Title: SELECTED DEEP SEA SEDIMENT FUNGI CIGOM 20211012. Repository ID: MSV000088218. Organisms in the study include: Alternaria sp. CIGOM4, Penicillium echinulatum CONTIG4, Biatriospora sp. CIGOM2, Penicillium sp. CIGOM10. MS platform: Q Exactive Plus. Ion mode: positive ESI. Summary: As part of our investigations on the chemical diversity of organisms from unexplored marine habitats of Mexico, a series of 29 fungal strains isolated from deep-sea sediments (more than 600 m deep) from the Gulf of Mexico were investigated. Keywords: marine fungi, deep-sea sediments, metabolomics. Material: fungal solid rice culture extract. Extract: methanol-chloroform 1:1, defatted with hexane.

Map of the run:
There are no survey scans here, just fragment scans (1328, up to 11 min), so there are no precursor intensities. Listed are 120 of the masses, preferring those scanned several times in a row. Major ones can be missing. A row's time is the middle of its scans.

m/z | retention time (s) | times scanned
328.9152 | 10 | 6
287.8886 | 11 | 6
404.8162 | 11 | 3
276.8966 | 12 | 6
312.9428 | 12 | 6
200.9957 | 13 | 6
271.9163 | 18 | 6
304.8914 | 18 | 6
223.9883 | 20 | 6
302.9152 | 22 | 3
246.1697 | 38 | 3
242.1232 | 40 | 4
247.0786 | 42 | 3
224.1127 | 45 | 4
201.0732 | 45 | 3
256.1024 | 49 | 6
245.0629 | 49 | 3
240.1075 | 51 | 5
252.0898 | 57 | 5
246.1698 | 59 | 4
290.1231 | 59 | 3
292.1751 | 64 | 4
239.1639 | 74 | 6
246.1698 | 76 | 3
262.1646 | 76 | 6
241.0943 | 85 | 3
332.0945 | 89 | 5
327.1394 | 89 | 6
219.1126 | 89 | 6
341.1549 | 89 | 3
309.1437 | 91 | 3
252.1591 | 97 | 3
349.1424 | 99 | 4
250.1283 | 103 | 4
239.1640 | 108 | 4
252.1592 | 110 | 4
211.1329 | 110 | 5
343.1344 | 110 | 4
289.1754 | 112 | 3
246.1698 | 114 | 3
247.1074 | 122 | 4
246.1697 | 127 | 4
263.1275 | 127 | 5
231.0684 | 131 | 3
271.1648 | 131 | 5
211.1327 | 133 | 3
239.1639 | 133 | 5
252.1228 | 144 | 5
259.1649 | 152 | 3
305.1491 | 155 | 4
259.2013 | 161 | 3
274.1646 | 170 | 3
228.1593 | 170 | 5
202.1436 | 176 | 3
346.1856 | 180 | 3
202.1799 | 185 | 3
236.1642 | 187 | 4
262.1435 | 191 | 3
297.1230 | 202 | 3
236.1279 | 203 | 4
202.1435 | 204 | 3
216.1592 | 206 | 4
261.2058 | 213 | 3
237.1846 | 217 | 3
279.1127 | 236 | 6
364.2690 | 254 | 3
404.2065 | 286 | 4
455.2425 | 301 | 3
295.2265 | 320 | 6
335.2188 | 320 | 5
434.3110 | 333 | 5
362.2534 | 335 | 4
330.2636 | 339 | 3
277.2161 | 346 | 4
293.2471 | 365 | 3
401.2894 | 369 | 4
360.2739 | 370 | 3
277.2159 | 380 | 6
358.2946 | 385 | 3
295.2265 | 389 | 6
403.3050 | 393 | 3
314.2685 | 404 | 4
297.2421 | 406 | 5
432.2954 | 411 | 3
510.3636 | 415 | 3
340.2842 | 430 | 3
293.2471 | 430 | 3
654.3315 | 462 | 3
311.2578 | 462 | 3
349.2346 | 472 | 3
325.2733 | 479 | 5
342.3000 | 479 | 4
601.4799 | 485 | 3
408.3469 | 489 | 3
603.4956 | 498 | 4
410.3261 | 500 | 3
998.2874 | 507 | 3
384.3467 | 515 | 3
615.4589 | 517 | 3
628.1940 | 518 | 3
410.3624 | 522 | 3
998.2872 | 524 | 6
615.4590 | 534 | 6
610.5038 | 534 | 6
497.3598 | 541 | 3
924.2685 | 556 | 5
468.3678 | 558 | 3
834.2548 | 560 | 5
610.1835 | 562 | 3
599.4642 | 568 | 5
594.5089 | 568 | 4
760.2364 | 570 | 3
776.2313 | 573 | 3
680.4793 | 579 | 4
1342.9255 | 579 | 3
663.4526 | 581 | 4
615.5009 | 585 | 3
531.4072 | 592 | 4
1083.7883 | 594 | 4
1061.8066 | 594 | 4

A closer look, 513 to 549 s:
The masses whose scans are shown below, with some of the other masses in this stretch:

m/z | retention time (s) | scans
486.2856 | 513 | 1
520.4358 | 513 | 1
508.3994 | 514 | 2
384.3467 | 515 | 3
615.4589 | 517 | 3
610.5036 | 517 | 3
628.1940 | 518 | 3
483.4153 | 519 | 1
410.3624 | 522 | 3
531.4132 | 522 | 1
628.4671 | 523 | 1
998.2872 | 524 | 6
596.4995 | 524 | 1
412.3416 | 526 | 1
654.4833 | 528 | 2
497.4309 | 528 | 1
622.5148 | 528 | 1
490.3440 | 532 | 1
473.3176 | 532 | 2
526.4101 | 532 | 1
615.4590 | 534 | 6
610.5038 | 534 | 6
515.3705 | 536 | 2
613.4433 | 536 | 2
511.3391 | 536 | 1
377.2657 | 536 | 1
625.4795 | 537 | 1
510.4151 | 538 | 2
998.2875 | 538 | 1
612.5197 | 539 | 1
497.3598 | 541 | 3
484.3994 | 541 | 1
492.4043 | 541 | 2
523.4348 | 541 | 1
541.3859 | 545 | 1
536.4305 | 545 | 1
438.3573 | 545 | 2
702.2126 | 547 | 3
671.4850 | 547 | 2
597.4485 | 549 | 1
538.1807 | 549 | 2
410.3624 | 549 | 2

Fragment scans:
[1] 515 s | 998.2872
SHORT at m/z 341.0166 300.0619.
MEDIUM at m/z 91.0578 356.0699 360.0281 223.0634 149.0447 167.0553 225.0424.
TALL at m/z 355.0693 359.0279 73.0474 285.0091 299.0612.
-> Reads as siloxane background ion. Confidence 0.95.

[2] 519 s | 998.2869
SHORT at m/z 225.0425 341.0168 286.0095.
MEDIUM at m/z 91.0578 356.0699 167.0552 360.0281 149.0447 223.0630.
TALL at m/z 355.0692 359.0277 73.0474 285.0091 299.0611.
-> Reads as siloxane background ion. Confidence 0.95.

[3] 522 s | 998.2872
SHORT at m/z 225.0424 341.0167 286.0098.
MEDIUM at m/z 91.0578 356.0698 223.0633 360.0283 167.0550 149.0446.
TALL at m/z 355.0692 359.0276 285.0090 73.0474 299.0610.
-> Reads as siloxane background ion. Confidence 0.95.

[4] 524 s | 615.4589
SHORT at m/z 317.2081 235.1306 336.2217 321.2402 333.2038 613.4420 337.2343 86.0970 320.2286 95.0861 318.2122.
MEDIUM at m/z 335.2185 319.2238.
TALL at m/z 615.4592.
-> C36H64NaO6+; most likely C36H64O6 as [M+Na]+. No structure assigned.

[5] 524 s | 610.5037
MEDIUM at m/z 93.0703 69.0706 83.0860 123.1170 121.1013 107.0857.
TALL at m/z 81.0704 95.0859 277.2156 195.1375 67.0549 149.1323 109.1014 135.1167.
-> Appears at about the same time as scan 4, and the two masses fit one molecule, C36H64O6, as [M+Na]+ there and [M+NH4]+ here. That would make the ion C36H68NO6+.
Peak formulas, by exact mass: 67.0549 C5H7+; 69.0706 C5H9+; 81.0704 C6H9+; 83.0860 C6H11+; 93.0703 C7H9+; 95.0859 C7H11+; 107.0857 C8H11+; 109.1014 C8H13+; 123.1170 C9H15+; 149.1323 C11H17+; 195.1375 C12H19O2+; 277.2156 C18H29O2+

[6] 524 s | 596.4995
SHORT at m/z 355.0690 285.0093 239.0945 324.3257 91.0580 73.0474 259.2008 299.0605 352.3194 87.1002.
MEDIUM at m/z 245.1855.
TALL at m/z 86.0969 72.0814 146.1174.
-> Small ions: 146.1174 C7H16NO2+, 86.0969 C5H12N+. Often a marker: 86.0969 (leucine or isoleucine immonium); isomers are possible. Formula: undetermined. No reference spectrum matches.

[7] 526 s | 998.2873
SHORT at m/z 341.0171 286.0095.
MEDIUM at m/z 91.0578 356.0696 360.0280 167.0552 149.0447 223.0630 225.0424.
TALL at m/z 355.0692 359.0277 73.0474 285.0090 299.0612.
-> Reads as siloxane background ion. Confidence 0.95.

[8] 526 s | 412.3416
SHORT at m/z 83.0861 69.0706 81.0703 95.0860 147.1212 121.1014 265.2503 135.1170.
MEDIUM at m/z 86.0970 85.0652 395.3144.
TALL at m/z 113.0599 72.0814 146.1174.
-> Tentative composition C24H46NO4+. Confidence 0.87.
Peak formulas, by exact mass: 69.0706 C5H9+; 72.0814 C4H10N+; 81.0703 C6H9+; 83.0861 C6H11+; 85.0652 C5H9O+; 86.0970 C5H12N+; 95.0860 C7H11+; 113.0599 C6H9O2+; 146.1174 C7H16NO2+

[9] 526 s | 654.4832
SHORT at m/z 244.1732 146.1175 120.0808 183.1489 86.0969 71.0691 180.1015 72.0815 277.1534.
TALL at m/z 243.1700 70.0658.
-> Small ions: 146.1175 C7H16NO2+, 120.0808 C8H10N+. Formula: undetermined. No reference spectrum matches.

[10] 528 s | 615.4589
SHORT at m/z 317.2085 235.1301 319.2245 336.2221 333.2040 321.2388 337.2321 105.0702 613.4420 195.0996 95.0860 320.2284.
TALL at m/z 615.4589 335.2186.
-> C36H64NaO6+; most likely C36H64O6 as [M+Na]+. No structure assigned.

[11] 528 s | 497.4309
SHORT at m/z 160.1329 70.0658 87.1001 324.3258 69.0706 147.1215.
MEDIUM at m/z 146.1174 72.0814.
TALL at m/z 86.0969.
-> Ion formula C29H57N2O4+; adduct and structure open. Confidence 0.99.
Peak formulas, by exact mass: 70.0658 C4H8N+; 72.0814 C4H10N+; 86.0969 C5H12N+; 146.1174 C7H16NO2+; 160.1329 C8H18NO2+

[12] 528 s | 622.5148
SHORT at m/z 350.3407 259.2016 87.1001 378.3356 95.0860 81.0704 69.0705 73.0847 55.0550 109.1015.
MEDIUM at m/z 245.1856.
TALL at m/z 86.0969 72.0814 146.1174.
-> Tentative composition C36H68N3O5+. Confidence 0.74.
Peak formulas, by exact mass: 72.0814 C4H10N+; 86.0969 C5H12N+; 146.1174 C7H16NO2+; 245.1856 C12H25N2O3+; 259.2016 C13H27N2O3+

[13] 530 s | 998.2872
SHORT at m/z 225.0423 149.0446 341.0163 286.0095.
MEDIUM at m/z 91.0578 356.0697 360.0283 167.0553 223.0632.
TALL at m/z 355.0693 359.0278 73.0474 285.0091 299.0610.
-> Reads as siloxane background ion. Confidence 0.95.

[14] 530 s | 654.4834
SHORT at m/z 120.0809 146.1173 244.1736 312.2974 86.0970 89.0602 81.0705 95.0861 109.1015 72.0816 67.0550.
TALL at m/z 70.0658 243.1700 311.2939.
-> Small ions: 120.0809 C8H10N+, 109.1015 C8H13+, 95.0861 C7H11+, 89.0602 C4H9O2+, 86.0970 C5H12N+, 81.0705 C6H9+. Formula: undetermined. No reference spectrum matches.

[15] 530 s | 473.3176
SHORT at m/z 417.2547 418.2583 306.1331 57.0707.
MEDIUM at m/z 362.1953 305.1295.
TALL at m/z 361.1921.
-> C29H46O3P+; most likely C29H45O3P as [M+H]+. No structure assigned.

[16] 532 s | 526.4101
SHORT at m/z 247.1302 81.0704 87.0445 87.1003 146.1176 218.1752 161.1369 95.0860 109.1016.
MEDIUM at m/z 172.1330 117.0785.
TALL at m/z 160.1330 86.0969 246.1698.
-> Tentative formulas, best first: C30H56NO6+ 0.82. If C30H56NO6+: fragments: 246.1698 C12H24NO4+, 218.1752 C11H24NO3+, 172.1330 C9H18NO2+, 160.1330 C8H18NO2+, 109.1016 C8H13+, 95.0860 C7H11+, 87.0445 C4H7O2+, 81.0704 C6H9+. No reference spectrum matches.

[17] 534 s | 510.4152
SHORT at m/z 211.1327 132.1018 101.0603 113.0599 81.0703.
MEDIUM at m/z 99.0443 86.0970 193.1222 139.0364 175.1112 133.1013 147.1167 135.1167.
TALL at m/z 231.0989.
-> Ion formula C30H56NO5+; adduct and structure open. A better scan would help confirm this. Confidence 0.95.
Peak formulas, by exact mass: 81.0703 C6H9+; 99.0443 C5H7O2+; 101.0603 C5H9O2+; 113.0599 C6H9O2+; 133.1013 C10H13+; 147.1167 C11H15+; 175.1112 C12H15O+; 193.1222 C12H17O2+; 211.1327 C12H19O3+

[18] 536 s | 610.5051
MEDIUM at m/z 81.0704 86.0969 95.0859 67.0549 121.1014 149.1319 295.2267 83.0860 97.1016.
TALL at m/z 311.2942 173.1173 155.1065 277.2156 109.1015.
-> Appears at about the same time as scan 4, and together they fit one molecule, C36H64O6, as [M+Na]+ there and [M+NH4]+ here. That would make the ion C36H68NO6+.
Peak formulas, by exact mass: 67.0549 C5H7+; 81.0704 C6H9+; 83.0860 C6H11+; 95.0859 C7H11+; 97.1016 C7H13+; 109.1015 C8H13+; 149.1319 C11H17+; 155.1065 C9H15O2+; 173.1173 C9H17O3+; 277.2156 C18H29O2+; 295.2267 C18H31O3+; 311.2942 C20H39O2+

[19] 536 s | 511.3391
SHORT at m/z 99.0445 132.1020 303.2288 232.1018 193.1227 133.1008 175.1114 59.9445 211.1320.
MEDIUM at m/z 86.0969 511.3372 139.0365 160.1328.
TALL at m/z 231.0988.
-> Small ions: 132.1020 C6H14NO2+, 99.0445 C5H7O2+, 86.0969 C5H12N+. Often a marker: 86.0969 (leucine or isoleucine immonium); isomers are possible. Formula: undetermined. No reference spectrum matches.

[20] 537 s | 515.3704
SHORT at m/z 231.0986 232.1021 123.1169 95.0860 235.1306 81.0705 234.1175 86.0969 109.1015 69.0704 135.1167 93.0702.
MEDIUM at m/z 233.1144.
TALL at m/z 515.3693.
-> C30H52NaO5+; most likely C30H52O5 as [M+Na]+. No structure assigned. A better scan would help confirm this. Confidence 0.82.
Peak formulas, by exact mass: 69.0704 C5H9+; 81.0705 C6H9+; 93.0702 C7H9+; 95.0860 C7H11+; 109.1015 C8H13+; 123.1169 C9H15+; 231.0986 C12H16NaO3+; 233.1144 C12H18NaO3+; 235.1306 C12H20NaO3+; 515.3693 precursor

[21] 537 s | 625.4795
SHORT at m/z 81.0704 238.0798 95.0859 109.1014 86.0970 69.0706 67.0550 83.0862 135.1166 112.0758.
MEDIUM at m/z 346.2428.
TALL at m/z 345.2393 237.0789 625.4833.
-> Small ions: 112.0758 C6H10NO+, 109.1014 C8H13+, 95.0859 C7H11+, 86.0970 C5H12N+, 81.0704 C6H9+. Formula: undetermined. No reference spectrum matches.

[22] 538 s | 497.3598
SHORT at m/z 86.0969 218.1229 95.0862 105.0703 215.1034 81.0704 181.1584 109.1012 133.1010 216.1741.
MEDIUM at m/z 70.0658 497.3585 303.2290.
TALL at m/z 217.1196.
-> Small ions: 133.1010 C10H13+, 109.1012 C8H13+, 105.0703 C8H9+, 86.0969 C5H12N+, 81.0704 C6H9+. Formula: undetermined. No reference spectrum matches.

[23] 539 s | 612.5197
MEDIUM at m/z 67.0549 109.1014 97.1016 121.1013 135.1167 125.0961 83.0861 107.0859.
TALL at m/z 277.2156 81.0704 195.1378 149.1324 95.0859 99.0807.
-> Small ions: 149.1324 C11H17+, 125.0961 C8H13O+, 109.1014 C8H13+, 107.0859 C8H11+, 99.0807 C6H11O+, 97.1016 C7H13+, 95.0859 C7H11+, 83.0861 C6H11+, 81.0704 C6H9+. Formula: undetermined. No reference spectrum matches.

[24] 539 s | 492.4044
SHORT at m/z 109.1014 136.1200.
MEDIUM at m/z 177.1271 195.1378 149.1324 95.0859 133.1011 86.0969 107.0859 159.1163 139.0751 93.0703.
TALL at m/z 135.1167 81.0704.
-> C30H54NO4+; most likely C30H50O4 as [M+NH4]+. No structure assigned. Confidence 0.92.
Peak formulas, by exact mass: 81.0704 C6H9+; 93.0703 C7H9+; 95.0859 C7H11+; 107.0859 C8H11+; 109.1014 C8H13+; 133.1011 C10H13+; 139.0751 C8H11O2+; 149.1324 C11H17+; 159.1163 C12H15+; 177.1271 C12H17O+; 195.1378 C12H19O2+

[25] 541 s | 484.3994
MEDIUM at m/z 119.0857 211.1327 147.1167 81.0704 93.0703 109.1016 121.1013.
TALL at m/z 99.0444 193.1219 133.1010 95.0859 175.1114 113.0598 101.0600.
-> C28H54NO5+; most likely C28H50O5 as [M+NH4]+. No structure assigned. Confidence 0.92.
Peak formulas, by exact mass: 81.0704 C6H9+; 93.0703 C7H9+; 95.0859 C7H11+; 99.0444 C5H7O2+; 101.0600 C5H9O2+; 109.1016 C8H13+; 113.0598 C6H9O2+; 119.0857 C9H11+; 133.1010 C10H13+; 147.1167 C11H15+; 175.1114 C12H15O+; 193.1219 C12H17O2+; 211.1327 C12H19O3+

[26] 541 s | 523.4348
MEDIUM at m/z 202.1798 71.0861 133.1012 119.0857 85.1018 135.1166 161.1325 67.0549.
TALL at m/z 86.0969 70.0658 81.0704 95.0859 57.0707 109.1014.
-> Small ions: 161.1325 C12H17+, 133.1012 C10H13+, 119.0857 C9H11+, 109.1014 C8H13+, 95.0859 C7H11+, 86.0969 C5H12N+, 85.1018 C6H13+, 81.0704 C6H9+. Often a marker: 86.0969 (leucine or isoleucine immonium); isomers are possible. Formula: undetermined. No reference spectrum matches.

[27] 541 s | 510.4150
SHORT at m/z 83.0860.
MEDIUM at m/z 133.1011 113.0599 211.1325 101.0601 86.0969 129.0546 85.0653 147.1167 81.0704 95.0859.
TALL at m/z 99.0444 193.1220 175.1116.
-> Appears at about the same time as scan 20, and the two masses fit one molecule, C30H52O5, as [M+Na]+ there and [M+NH4]+ here. So this ion is probably C30H56NO5+.
Peak formulas, by exact mass: 81.0704 C6H9+; 83.0860 C6H11+; 85.0653 C5H9O+; 95.0859 C7H11+; 99.0444 C5H7O2+; 101.0601 C5H9O2+; 113.0599 C6H9O2+; 129.0546 C6H9O3+; 133.1011 C10H13+; 147.1167 C11H15+; 175.1116 C12H15O+; 193.1220 C12H17O2+; 211.1325 C12H19O3+

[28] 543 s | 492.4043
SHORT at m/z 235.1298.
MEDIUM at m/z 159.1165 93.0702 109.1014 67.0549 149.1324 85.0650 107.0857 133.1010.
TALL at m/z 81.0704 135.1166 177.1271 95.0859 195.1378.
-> C30H54NO4+; most likely C30H50O4 as [M+NH4]+. No structure assigned. Confidence 0.91.
Peak formulas, by exact mass: 67.0549 C5H7+; 81.0704 C6H9+; 85.0650 C5H9O+; 93.0702 C7H9+; 95.0859 C7H11+; 107.0857 C8H11+; 109.1014 C8H13+; 133.1010 C10H13+; 149.1324 C11H17+; 159.1165 C12H15+; 177.1271 C12H17O+; 195.1378 C12H19O2+

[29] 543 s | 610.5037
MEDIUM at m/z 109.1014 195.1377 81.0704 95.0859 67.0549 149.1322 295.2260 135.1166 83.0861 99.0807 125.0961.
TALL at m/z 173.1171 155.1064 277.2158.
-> This mass peaks at the same time as that of scan 4, and together they fit one molecule, C36H64O6, as [M+Na]+ there and [M+NH4]+ here. That would make the ion C36H68NO6+.
Peak formulas, by exact mass: 67.0549 C5H7+; 81.0704 C6H9+; 83.0861 C6H11+; 95.0859 C7H11+; 99.0807 C6H11O+; 109.1014 C8H13+; 125.0961 C8H13O+; 149.1322 C11H17+; 155.1064 C9H15O2+; 173.1171 C9H17O3+; 195.1377 C12H19O2+; 277.2158 C18H29O2+

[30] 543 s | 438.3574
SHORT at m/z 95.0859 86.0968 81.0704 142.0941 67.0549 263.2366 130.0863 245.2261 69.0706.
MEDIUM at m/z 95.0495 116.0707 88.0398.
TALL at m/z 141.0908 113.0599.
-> Tentative composition C26H48NO4+. Confidence 0.88.
Peak formulas, by exact mass: 67.0549 C5H7+; 69.0706 C5H9+; 81.0704 C6H9+; 86.0968 C5H12N+; 88.0398 C3H6NO2+; 95.0495 C6H7O+; 95.0859 C7H11+; 113.0599 C6H9O2+; 116.0707 C5H10NO2+; 130.0863 C6H12NO2+; 141.0908 C8H13O2+; 245.2261 C18H29+; 263.2366 C18H31O+

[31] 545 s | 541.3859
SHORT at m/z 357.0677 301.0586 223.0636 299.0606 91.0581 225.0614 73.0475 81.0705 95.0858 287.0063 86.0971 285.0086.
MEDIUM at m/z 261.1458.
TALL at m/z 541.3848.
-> Small ions: 95.0858 C7H11+, 81.0705 C6H9+. Formula: undetermined. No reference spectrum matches.

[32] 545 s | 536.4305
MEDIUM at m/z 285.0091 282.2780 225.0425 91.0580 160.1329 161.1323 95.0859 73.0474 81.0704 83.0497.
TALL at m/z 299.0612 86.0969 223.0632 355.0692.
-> Small ions: 161.1323 C12H17+, 95.0859 C7H11+, 86.0969 C5H12N+, 83.0497 C5H7O+, 81.0704 C6H9+. Often a marker: 86.0969 (leucine or isoleucine immonium); isomers are possible. Formula: undetermined. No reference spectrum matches.

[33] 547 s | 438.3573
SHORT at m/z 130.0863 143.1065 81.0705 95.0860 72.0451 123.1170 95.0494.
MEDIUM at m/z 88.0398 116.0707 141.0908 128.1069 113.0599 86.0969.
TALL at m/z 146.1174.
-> Tentative composition C26H48NO4+. Confidence 0.80.
Peak formulas, by exact mass: 72.0451 C3H6NO+; 81.0705 C6H9+; 86.0969 C5H12N+; 88.0398 C3H6NO2+; 95.0494 C6H7O+; 95.0860 C7H11+; 113.0599 C6H9O2+; 116.0707 C5H10NO2+; 123.1170 C9H15+; 128.1069 C7H14NO+; 130.0863 C6H12NO2+; 141.0908 C8H13O2+; 143.1065 C8H15O2+; 146.1174 C7H16NO2+

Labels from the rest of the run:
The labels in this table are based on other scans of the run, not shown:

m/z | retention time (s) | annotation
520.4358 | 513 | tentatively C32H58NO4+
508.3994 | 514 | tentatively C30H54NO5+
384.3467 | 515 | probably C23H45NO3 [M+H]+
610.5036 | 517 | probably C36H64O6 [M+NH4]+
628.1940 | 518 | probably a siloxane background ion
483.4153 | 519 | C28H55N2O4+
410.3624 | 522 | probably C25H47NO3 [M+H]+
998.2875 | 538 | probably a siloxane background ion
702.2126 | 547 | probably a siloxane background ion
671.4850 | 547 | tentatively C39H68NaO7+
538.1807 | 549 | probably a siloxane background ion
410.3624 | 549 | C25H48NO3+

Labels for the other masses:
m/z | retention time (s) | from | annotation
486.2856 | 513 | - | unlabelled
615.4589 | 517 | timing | probably [M+Na]+ of the molecule that gives 610.5036 (C36H64O6)
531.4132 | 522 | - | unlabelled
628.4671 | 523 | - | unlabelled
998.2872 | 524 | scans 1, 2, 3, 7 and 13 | probably a siloxane background ion
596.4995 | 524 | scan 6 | unlabelled
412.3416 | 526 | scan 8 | tentatively C24H46NO4+
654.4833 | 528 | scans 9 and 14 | unlabelled
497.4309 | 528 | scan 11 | C29H57N2O4+
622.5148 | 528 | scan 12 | tentatively C36H68N3O5+
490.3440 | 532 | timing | probably [M+NH4]+ of the molecule that gives 473.3176 (C29H45O3P)
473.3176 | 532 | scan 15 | probably C29H45O3P [M+H]+
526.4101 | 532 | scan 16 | unlabelled
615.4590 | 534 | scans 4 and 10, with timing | probably [M+Na]+ of the molecule that gives 610.5038 (C36H64O6)
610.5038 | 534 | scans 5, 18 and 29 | probably C36H64O6 [M+NH4]+
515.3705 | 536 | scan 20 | probably C30H52O5 [M+Na]+
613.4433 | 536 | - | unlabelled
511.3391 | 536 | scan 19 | unlabelled
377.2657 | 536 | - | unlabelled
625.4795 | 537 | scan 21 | unlabelled
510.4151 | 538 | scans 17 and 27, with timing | probably [M+NH4]+ of the molecule that gives 515.3705 (C30H52O5)
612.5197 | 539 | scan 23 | unlabelled
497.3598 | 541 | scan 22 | unlabelled
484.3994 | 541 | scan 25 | probably C28H50O5 [M+NH4]+
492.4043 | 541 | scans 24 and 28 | probably C30H50O4 [M+NH4]+
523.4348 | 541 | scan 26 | unlabelled
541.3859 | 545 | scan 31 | unlabelled
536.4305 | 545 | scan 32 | unlabelled
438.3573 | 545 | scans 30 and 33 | tentatively C26H48NO4+
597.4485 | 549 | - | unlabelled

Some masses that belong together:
- At 517 s, 2 masses probably come from one molecule, C36H64O6: 610.5036 [M+NH4]+ and 615.4589 [M+Na]+.
- At 532 s, 2 masses probably come from one molecule, C29H45O3P: 473.3176 [M+H]+ and 490.3440 [M+NH4]+.
- At 534 s, 2 masses probably come from one molecule, C36H64O6: 610.5038 [M+NH4]+ and 615.4590 [M+Na]+.
- At 536 s, 2 masses probably come from one molecule, C30H52O5: 515.3705 [M+Na]+ and 510.4151 [M+NH4]+.